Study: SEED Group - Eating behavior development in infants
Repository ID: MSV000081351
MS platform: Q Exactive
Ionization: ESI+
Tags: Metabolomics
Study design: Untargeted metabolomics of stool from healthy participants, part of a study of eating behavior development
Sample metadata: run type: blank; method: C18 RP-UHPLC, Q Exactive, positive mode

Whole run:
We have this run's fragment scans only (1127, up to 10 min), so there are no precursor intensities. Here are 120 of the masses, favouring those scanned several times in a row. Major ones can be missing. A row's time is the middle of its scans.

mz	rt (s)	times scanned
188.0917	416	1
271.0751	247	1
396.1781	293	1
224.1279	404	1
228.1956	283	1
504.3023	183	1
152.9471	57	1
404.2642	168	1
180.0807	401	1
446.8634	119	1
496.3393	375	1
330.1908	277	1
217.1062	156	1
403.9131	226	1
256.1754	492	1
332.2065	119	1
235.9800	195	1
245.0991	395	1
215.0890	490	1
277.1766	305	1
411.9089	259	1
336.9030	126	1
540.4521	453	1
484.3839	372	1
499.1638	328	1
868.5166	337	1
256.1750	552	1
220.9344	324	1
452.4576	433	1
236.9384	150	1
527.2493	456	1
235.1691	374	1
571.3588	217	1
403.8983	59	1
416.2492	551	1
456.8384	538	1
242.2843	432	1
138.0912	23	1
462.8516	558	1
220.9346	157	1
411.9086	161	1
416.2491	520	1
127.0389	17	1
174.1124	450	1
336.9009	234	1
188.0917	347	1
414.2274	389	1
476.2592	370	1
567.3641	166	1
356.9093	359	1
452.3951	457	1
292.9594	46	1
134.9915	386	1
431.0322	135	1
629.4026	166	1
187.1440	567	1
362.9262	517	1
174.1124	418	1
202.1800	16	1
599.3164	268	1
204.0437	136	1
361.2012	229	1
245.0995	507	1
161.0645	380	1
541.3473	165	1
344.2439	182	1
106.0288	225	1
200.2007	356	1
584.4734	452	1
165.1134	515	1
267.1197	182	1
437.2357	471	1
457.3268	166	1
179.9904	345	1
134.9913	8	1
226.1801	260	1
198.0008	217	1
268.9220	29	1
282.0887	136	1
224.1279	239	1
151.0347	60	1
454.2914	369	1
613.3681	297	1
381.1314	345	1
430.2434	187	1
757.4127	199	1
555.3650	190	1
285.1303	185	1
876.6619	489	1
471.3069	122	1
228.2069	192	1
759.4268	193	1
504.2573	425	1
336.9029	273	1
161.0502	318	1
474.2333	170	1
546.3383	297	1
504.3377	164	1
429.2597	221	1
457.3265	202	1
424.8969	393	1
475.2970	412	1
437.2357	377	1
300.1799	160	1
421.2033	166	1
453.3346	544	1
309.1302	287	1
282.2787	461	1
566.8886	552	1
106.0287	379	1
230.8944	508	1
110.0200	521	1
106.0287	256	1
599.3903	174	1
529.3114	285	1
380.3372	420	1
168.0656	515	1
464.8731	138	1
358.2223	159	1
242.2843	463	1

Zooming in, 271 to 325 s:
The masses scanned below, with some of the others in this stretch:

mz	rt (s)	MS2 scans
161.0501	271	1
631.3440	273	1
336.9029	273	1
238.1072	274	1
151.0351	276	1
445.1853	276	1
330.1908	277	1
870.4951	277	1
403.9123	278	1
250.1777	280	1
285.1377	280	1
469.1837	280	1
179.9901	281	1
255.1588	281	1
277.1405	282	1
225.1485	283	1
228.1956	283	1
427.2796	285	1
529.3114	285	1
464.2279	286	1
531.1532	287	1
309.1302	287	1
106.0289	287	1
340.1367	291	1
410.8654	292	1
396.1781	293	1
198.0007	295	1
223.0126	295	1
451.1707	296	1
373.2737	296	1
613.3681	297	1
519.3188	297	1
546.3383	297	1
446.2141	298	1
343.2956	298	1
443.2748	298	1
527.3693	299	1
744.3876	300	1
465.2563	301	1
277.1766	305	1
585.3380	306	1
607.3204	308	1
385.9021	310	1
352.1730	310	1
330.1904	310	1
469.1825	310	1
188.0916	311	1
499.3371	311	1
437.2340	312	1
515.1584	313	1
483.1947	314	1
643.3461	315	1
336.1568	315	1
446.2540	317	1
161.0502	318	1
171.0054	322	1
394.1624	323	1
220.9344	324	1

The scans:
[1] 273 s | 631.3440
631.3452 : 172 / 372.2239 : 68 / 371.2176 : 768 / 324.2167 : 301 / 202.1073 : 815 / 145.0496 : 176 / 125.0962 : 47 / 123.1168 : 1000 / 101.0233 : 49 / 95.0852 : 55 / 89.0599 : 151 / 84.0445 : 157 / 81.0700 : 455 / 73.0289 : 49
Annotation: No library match. Formula candidates: C30H51N2O12+ 0.11. Low-mass fragments fit 123.1168 C9H15+, 95.0852 C7H11+, 89.0599 C4H9O2+, 84.0445 C4H6NO+, 81.0700 C6H9+.

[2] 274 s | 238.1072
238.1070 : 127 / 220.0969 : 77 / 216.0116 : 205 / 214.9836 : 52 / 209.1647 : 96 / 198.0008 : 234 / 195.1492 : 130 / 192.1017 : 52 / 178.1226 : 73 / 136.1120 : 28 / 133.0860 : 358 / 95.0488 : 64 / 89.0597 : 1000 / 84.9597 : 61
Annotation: Ion formula C12H16NO4+; adduct and structure open. Estimated probability 1.00.
Peak formulas, by exact mass:
- 89.0597: C4H9O2+
- 95.0488: C6H7O+
- 133.0860: C6H13O3+
- 192.1017: C11H14NO2+ (loss of CH2O2)
- 220.0969: C12H14NO3+ (loss of H2O)
- 238.1070: C12H16NO4+ (precursor)

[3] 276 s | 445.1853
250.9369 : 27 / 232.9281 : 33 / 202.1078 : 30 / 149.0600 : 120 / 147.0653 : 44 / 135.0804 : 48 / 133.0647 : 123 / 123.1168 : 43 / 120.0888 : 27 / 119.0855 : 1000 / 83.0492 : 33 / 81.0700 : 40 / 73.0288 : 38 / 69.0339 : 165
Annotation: Likely formula C24H28O8 ([M+H]+, ion C24H29O8+). Estimated probability 0.74.
Peak formulas, by exact mass:
- 69.0339: C4H5O+
- 119.0855: C9H11+
- 123.1168: C9H15+
- 133.0647: C9H9O+
- 135.0804: C9H11O+
- 147.0653: C6H11O4+
- 149.0600: C9H9O2+

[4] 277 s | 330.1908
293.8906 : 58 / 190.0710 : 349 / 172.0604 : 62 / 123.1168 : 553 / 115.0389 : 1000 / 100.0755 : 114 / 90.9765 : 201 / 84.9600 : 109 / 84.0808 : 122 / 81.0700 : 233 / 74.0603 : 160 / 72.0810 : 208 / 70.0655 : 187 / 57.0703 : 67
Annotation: Ion formula probably C16H28NO6+. Estimated probability 0.70.
Peak formulas, by exact mass:
- 57.0703: C4H9+
- 70.0655: C4H8N+
- 72.0810: C4H10N+
- 74.0603: C3H8NO+
- 81.0700: C6H9+
- 84.0808: C5H10N+
- 100.0755: C5H10NO+
- 115.0389: C5H7O3+
- 123.1168: C9H15+
- 172.0604: C7H10NO4+
- 190.0710: C7H12NO5+

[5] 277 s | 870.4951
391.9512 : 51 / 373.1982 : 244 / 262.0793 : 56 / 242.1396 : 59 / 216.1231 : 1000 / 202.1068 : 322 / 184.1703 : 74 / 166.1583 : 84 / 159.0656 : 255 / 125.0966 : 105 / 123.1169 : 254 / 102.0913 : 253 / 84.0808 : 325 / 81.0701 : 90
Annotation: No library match. Formula: undetermined. Low-mass fragments fit 166.1583 C11H20N+, 125.0966 C8H13O+, 123.1169 C9H15+, 102.0913 C5H12NO+, 84.0808 C5H10N+, 81.0701 C6H9+.

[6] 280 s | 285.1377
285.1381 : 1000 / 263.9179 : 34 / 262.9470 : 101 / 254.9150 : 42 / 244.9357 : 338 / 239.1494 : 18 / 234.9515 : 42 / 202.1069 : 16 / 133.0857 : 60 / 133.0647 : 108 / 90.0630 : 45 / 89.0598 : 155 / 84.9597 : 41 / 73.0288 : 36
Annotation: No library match. Formula: undetermined. Low-mass fragments fit 89.0598 C4H9O2+, 73.0288 C3H5O2+.

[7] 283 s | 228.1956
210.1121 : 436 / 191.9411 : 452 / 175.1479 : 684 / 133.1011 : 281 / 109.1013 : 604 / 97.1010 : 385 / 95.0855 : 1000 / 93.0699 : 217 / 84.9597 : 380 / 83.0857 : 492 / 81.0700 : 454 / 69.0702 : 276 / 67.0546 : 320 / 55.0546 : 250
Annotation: Ion formula C13H26NO2+; adduct and structure open. Estimated probability 1.00. Class: Fatty Acyls.
Peak formulas, by exact mass:
- 55.0546: C4H7+
- 67.0546: C5H7+
- 69.0702: C5H9+
- 81.0700: C6H9+
- 83.0857: C6H11+
- 93.0699: C7H9+
- 95.0855: C7H11+
- 97.1010: C7H13+
- 109.1013: C8H13+
- 133.1011: C10H13+
- 175.1479: C13H19+ (loss of 2 H2O + NH3)

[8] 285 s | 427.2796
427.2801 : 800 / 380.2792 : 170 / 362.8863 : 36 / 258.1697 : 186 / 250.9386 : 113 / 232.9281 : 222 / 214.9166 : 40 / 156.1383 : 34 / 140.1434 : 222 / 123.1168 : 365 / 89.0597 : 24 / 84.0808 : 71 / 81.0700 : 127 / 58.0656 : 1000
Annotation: Likely formula C22H38N2O6 ([M+H]+, ion C22H39N2O6+). Estimated probability 0.75.
Peak formulas, by exact mass:
- 58.0656: C3H8N+
- 81.0700: C6H9+
- 84.0808: C5H10N+
- 123.1168: C9H15+
- 140.1434: C9H18N+
- 258.1697: C13H24NO4+
- 427.2801: C22H39N2O6+ (precursor)

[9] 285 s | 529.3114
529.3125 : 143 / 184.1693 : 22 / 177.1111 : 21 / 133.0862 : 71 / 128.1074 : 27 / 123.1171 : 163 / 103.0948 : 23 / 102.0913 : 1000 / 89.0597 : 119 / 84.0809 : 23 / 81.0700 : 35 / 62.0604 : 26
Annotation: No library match. Formula: undetermined. Low-mass fragments fit 133.0862 C6H13O3+, 123.1171 C9H15+, 102.0913 C5H12NO+, 89.0597 C4H9O2+.

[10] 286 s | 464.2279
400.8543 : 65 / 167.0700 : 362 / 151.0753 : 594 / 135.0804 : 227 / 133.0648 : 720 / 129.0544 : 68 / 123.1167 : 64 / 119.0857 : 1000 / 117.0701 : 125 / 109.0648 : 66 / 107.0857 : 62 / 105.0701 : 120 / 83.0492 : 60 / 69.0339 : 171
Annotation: Likely formula C24H30O8 ([M+NH4]+, ion C24H34NO8+). Estimated probability 0.89.
Peak formulas, by exact mass:
- 69.0339: C4H5O+
- 83.0492: C5H7O+
- 105.0701: C8H9+
- 107.0857: C8H11+
- 109.0648: C7H9O+
- 117.0701: C9H9+
- 119.0857: C9H11+
- 123.1167: C9H15+
- 129.0544: C6H9O3+
- 133.0648: C9H9O+
- 135.0804: C9H11O+
- 151.0753: C9H11O2+
- 167.0700: C9H11O3+
Ranked candidates for C24H30O8 [M+NH4]+:
- 0.16 COc1ccc(C2OCC3OC(c4ccc(C)c(C)c4)OC(C(O)CO)C3O2)cc1OC
- 0.03 COc1ccc(C2OC3COC(c4ccc(C)c(C)c4)OC3C(C(O)CO)O2)cc1OC
- 0.81 something else

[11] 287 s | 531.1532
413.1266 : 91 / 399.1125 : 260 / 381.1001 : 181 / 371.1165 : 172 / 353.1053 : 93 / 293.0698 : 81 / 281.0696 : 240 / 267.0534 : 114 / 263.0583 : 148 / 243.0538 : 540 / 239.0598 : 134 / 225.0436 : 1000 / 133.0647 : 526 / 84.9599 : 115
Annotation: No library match. Formula: undetermined. Precursor loses C5H8O4 to 399.1125.

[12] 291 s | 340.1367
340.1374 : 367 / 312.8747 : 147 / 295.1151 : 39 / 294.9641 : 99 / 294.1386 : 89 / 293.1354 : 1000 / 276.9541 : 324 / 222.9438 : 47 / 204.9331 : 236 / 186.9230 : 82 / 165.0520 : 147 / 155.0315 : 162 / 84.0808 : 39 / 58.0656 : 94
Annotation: Ion formula probably C14H23NNaO7+.

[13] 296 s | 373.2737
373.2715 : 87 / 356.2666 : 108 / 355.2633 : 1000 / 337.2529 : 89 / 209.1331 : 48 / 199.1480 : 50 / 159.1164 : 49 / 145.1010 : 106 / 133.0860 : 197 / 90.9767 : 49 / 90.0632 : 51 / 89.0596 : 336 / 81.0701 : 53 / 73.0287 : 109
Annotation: cholic acid, CC(CCC(=O)O)C1CCC2C3C(O)CC4CC(O)CCC4(C)C3CC(O)C12C or a close isomer (C24H40O5, [M+H-2H2O]+). Estimated probability 0.93. Class: Steroids and steroid derivatives.
Peak formulas, by exact mass:
- 73.0287: C3H5O2+
- 81.0701: C6H9+
- 145.1010: C11H13+
- 159.1164: C12H15+
- 199.1480: C15H19+
- 337.2529: C24H33O+ (loss of 2 H2O)
- 355.2633: C24H35O2+ (loss of H2O)
- 373.2715: C24H37O3+ (precursor)
Ranked candidates for C24H40O5 [M+H-2H2O]+:
- 0.45 cholic acid, CC(CCC(=O)O)C1CCC2C3C(O)CC4CC(O)CCC4(C)C3CC(O)C12C
- 0.04 CC(CCC(=O)O)C1CC2C3C(O)CC4CC(O)CCC4(C)C3CC(O)C2(C)C1
- 0.04 3alpha,12alpha,15alpha-Trihydroxy-5beta-cholan-24-oic Acid, CC(CCC(=O)O)C1CC(O)C2C3CCC4CC(O)CCC4(C)C3CC(O)C12C
- 0.03 Cygnocholic acid, CC(CCC(=O)O)C1CC(O)C2C3C(O)CC4CC(O)CCC4(C)C3CCC12C
- 0.44 something else

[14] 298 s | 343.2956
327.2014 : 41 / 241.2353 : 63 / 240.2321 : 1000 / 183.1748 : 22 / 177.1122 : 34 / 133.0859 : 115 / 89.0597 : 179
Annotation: C19H39N2O3, [M]+: Lauramidopropyl betaine or an isomer (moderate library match). CCCCCCCCCCCC(=O)NCCC[N+](C)(C)CC(=O)O Chain isomers are possible. (Carboxylic acids and derivatives).
Peak formulas, by exact mass:
- 240.2321: C15H30NO+

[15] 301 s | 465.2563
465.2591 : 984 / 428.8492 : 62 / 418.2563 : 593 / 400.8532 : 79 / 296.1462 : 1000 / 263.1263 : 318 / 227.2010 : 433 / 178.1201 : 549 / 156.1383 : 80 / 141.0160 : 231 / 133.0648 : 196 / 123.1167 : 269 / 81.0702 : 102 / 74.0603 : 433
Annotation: Likely formula C22H38N2O7 ([M+Na]+, ion C22H38N2NaO7+). Estimated probability 0.96.
Peak formulas, by exact mass:
- 74.0603: C3H8NO+
- 81.0702: C6H9+
- 123.1167: C9H15+
- 133.0648: C9H9O+
- 141.0160: C4H6NaO4+
- 156.1383: C9H18NO+
- 178.1201: C9H17NNaO+
- 227.2010: C14H27O2+
- 263.1263: C13H20NaO4+
- 296.1462: C13H23NNaO5+
- 465.2591: C22H38N2NaO7+ (precursor)

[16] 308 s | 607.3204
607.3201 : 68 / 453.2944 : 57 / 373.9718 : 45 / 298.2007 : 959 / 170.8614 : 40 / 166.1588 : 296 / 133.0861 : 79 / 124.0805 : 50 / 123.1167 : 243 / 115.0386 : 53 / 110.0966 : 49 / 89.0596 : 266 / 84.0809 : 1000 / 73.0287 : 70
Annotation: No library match. Formula candidates: C31H47N2O10+ 0.11. Low-mass fragments fit 166.1588 C11H20N+, 133.0861 C6H13O3+, 123.1167 C9H15+, 115.0386 C5H7O3+, 89.0596 C4H9O2+, 84.0809 C5H10N+, 73.0287 C3H5O2+.

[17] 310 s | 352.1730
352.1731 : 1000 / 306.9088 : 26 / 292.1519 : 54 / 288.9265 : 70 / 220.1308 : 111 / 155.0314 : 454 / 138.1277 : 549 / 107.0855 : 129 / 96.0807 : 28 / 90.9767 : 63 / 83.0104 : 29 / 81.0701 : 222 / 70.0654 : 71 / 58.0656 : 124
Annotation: Likely formula C16H27NO6 ([M+Na]+, ion C16H27NNaO6+). Estimated probability 0.98.
Peak formulas, by exact mass:
- 58.0656: C3H8N+
- 70.0654: C4H8N+
- 81.0701: C6H9+
- 83.0104: C2H4NaO2+
- 96.0807: C6H10N+
- 107.0855: C8H11+
- 138.1277: C9H16N+
- 155.0314: C5H8NaO4+
- 220.1308: C11H19NNaO2+
- 292.1519: C14H23NNaO4+ (loss of C2H4O2)
- 352.1731: C16H27NNaO6+ (precursor)

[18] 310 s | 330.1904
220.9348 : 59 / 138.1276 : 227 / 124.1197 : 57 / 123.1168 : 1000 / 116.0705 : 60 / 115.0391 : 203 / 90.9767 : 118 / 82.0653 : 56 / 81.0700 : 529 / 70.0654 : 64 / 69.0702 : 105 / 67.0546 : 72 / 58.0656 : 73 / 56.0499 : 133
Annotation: Comes out with scan 17, and together they fit one molecule, C16H27NO6, as [M+Na]+ there and [M+H]+ here. So this ion is probably C16H28NO6+.
Peak formulas, by exact mass:
- 56.0499: C3H6N+
- 58.0656: C3H8N+
- 67.0546: C5H7+
- 69.0702: C5H9+
- 70.0654: C4H8N+
- 81.0700: C6H9+
- 82.0653: C5H8N+
- 115.0391: C5H7O3+
- 116.0705: C5H10NO2+
- 123.1168: C9H15+
- 138.1276: C9H16N+

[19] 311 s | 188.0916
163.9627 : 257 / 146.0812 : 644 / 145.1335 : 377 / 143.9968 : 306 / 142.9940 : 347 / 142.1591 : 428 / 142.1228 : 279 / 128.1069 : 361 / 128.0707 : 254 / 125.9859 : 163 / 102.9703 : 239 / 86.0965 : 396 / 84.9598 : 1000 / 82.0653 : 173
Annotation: Ion formula probably C8H14NO4+. Much of the strong signal is not assigned to this ion.

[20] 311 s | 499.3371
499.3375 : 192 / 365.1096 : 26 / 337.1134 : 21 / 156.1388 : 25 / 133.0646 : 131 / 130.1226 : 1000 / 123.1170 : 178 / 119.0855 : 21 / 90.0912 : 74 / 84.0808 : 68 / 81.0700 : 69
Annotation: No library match. Formula candidates: C26H47N2O7+ 0.41. Low-mass fragments fit 130.1226 C7H16NO+, 123.1170 C9H15+, 90.0912 C4H12NO+, 84.0808 C5H10N+, 81.0700 C6H9+.

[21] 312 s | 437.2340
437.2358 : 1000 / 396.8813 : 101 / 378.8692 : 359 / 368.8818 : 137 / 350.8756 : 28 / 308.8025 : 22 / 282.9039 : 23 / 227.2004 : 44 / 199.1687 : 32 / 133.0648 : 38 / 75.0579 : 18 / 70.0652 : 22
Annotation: Ion formula probably C18H38NaO10+. This ion alone may not settle the call.

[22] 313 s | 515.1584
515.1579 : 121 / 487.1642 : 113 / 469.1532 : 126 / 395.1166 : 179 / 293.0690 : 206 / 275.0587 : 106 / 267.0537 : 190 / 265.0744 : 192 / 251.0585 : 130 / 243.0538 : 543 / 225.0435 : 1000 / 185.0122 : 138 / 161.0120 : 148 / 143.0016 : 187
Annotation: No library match. Formula: undetermined. Precursor loses CO to 487.1642, CH2O2 to 469.1532.

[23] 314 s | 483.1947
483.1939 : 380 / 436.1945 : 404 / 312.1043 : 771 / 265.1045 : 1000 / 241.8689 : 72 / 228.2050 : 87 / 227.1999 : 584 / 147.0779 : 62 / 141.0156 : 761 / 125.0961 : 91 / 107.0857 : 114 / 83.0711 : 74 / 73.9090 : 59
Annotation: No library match. Formula candidates: C20H32N2NaO10+ 0.26. Low-mass fragments fit 125.0961 C8H13O+, 107.0857 C8H11+.

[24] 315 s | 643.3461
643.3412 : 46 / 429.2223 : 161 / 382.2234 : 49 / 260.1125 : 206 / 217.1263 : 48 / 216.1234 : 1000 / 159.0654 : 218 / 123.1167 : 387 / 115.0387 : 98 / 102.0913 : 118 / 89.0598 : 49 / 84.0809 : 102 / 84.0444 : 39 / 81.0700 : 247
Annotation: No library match. Formula: undetermined. Low-mass fragments fit 123.1167 C9H15+, 115.0387 C5H7O3+, 102.0913 C5H12NO+, 84.0809 C5H10N+, 81.0700 C6H9+.

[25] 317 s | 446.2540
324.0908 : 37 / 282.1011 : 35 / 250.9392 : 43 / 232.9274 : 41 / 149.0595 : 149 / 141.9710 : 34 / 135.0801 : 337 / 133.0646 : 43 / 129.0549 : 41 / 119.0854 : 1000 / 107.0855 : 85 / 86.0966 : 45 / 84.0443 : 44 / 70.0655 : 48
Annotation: Likely formula C25H32O6 ([M+NH4]+, ion C25H36NO6+). Estimated probability 0.87.
Peak formulas, by exact mass:
- 107.0855: C8H11+
- 119.0854: C9H11+
- 129.0549: C6H9O3+
- 133.0646: C9H9O+
- 135.0801: C9H11O+
- 149.0595: C9H9O2+
Ranked candidates for C25H32O6 [M+NH4]+:
- 0.13 Cc1ccc(C2OC(C(O)CO)C3OC(c4ccc(C)c(C)c4)OC(C)C3O2)cc1C
- 0.09 Cc1ccc(C2OC3COC(c4ccc(C(C)C)cc4)OC3C(C(O)CO)O2)cc1C
- 0.05 Cc1ccc(C2OCC3OC(c4ccc(C(C)C)cc4)OC(C(O)CO)C3O2)cc1C
- 0.73 something else

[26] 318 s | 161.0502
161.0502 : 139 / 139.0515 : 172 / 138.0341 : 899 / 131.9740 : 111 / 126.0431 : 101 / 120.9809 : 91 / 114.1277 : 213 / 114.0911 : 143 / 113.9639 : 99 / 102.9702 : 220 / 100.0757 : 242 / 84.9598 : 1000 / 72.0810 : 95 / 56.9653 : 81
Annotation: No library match. Formula: undetermined. Low-mass fragments fit 100.0757 C5H10NO+.

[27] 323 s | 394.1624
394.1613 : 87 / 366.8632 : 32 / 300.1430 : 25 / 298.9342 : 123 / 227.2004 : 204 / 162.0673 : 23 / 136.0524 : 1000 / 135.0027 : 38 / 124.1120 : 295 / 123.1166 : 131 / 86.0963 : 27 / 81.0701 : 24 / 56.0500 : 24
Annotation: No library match. Formula candidates: C16H29NO8P+ 0.14. Low-mass fragments fit 124.1120 C8H14N+, 123.1166 C9H15+.

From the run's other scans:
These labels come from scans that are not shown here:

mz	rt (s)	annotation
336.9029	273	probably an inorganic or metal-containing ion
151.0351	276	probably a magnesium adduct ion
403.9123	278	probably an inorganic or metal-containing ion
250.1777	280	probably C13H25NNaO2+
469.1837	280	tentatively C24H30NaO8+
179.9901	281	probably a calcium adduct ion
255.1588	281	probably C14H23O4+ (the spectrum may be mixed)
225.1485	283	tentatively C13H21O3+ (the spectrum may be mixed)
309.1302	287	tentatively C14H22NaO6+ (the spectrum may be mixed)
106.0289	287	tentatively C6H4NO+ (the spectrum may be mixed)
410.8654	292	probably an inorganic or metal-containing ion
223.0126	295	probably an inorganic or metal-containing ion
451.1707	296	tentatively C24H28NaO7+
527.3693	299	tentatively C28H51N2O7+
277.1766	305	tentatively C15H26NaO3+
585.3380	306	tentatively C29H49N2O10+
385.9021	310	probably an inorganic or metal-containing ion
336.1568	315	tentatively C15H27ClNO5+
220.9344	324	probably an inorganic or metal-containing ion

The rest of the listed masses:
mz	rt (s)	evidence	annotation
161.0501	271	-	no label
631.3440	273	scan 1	no label
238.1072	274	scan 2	C12H16NO4+
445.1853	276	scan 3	probably C24H28O8 [M+H]+
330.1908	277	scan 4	tentatively C16H28NO6+
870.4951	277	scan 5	no label
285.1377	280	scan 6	no label
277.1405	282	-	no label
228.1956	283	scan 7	C13H26NO2+
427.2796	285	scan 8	probably C22H38N2O6 [M+H]+
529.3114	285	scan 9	no label
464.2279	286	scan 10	probably C24H30O8 [M+NH4]+
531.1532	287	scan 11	no label
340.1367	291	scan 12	tentatively C14H23NNaO7+
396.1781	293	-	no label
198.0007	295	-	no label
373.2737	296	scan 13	cholic acid or an isomer, C24H40O5 [M+H-2H2O]+
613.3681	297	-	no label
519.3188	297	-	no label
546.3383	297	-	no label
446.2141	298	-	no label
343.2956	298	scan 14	tentatively Lauramidopropyl betaine or an isomer, C19H39N2O3 [M]+, usually a lab contaminant
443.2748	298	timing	probably [M+H]+ of the molecule that gives 465.2563 (C22H38N2O7)
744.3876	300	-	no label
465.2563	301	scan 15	probably C22H38N2O7 [M+Na]+
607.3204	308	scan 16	no label
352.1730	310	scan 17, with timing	probably [M+Na]+ of the molecule that gives 330.1904 (C16H27NO6)
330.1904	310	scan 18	probably C16H27NO6 [M+H]+
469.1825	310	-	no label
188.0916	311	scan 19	tentatively C8H14NO4+ (the spectrum may be mixed)
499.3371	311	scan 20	no label
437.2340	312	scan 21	tentatively C18H38NaO10+
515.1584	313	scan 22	no label
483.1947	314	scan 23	no label
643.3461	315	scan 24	no label
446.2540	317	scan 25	probably C25H32O6 [M+NH4]+
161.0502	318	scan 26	no label
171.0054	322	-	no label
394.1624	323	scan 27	no label

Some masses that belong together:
- At 301 s, 2 masses probably come from one molecule, C22H38N2O7: 465.2563 [M+Na]+ and 443.2748 [M+H]+.
- At 310 s, 2 masses probably come from one molecule, C16H27NO6: 330.1904 [M+H]+ and 352.1730 [M+Na]+.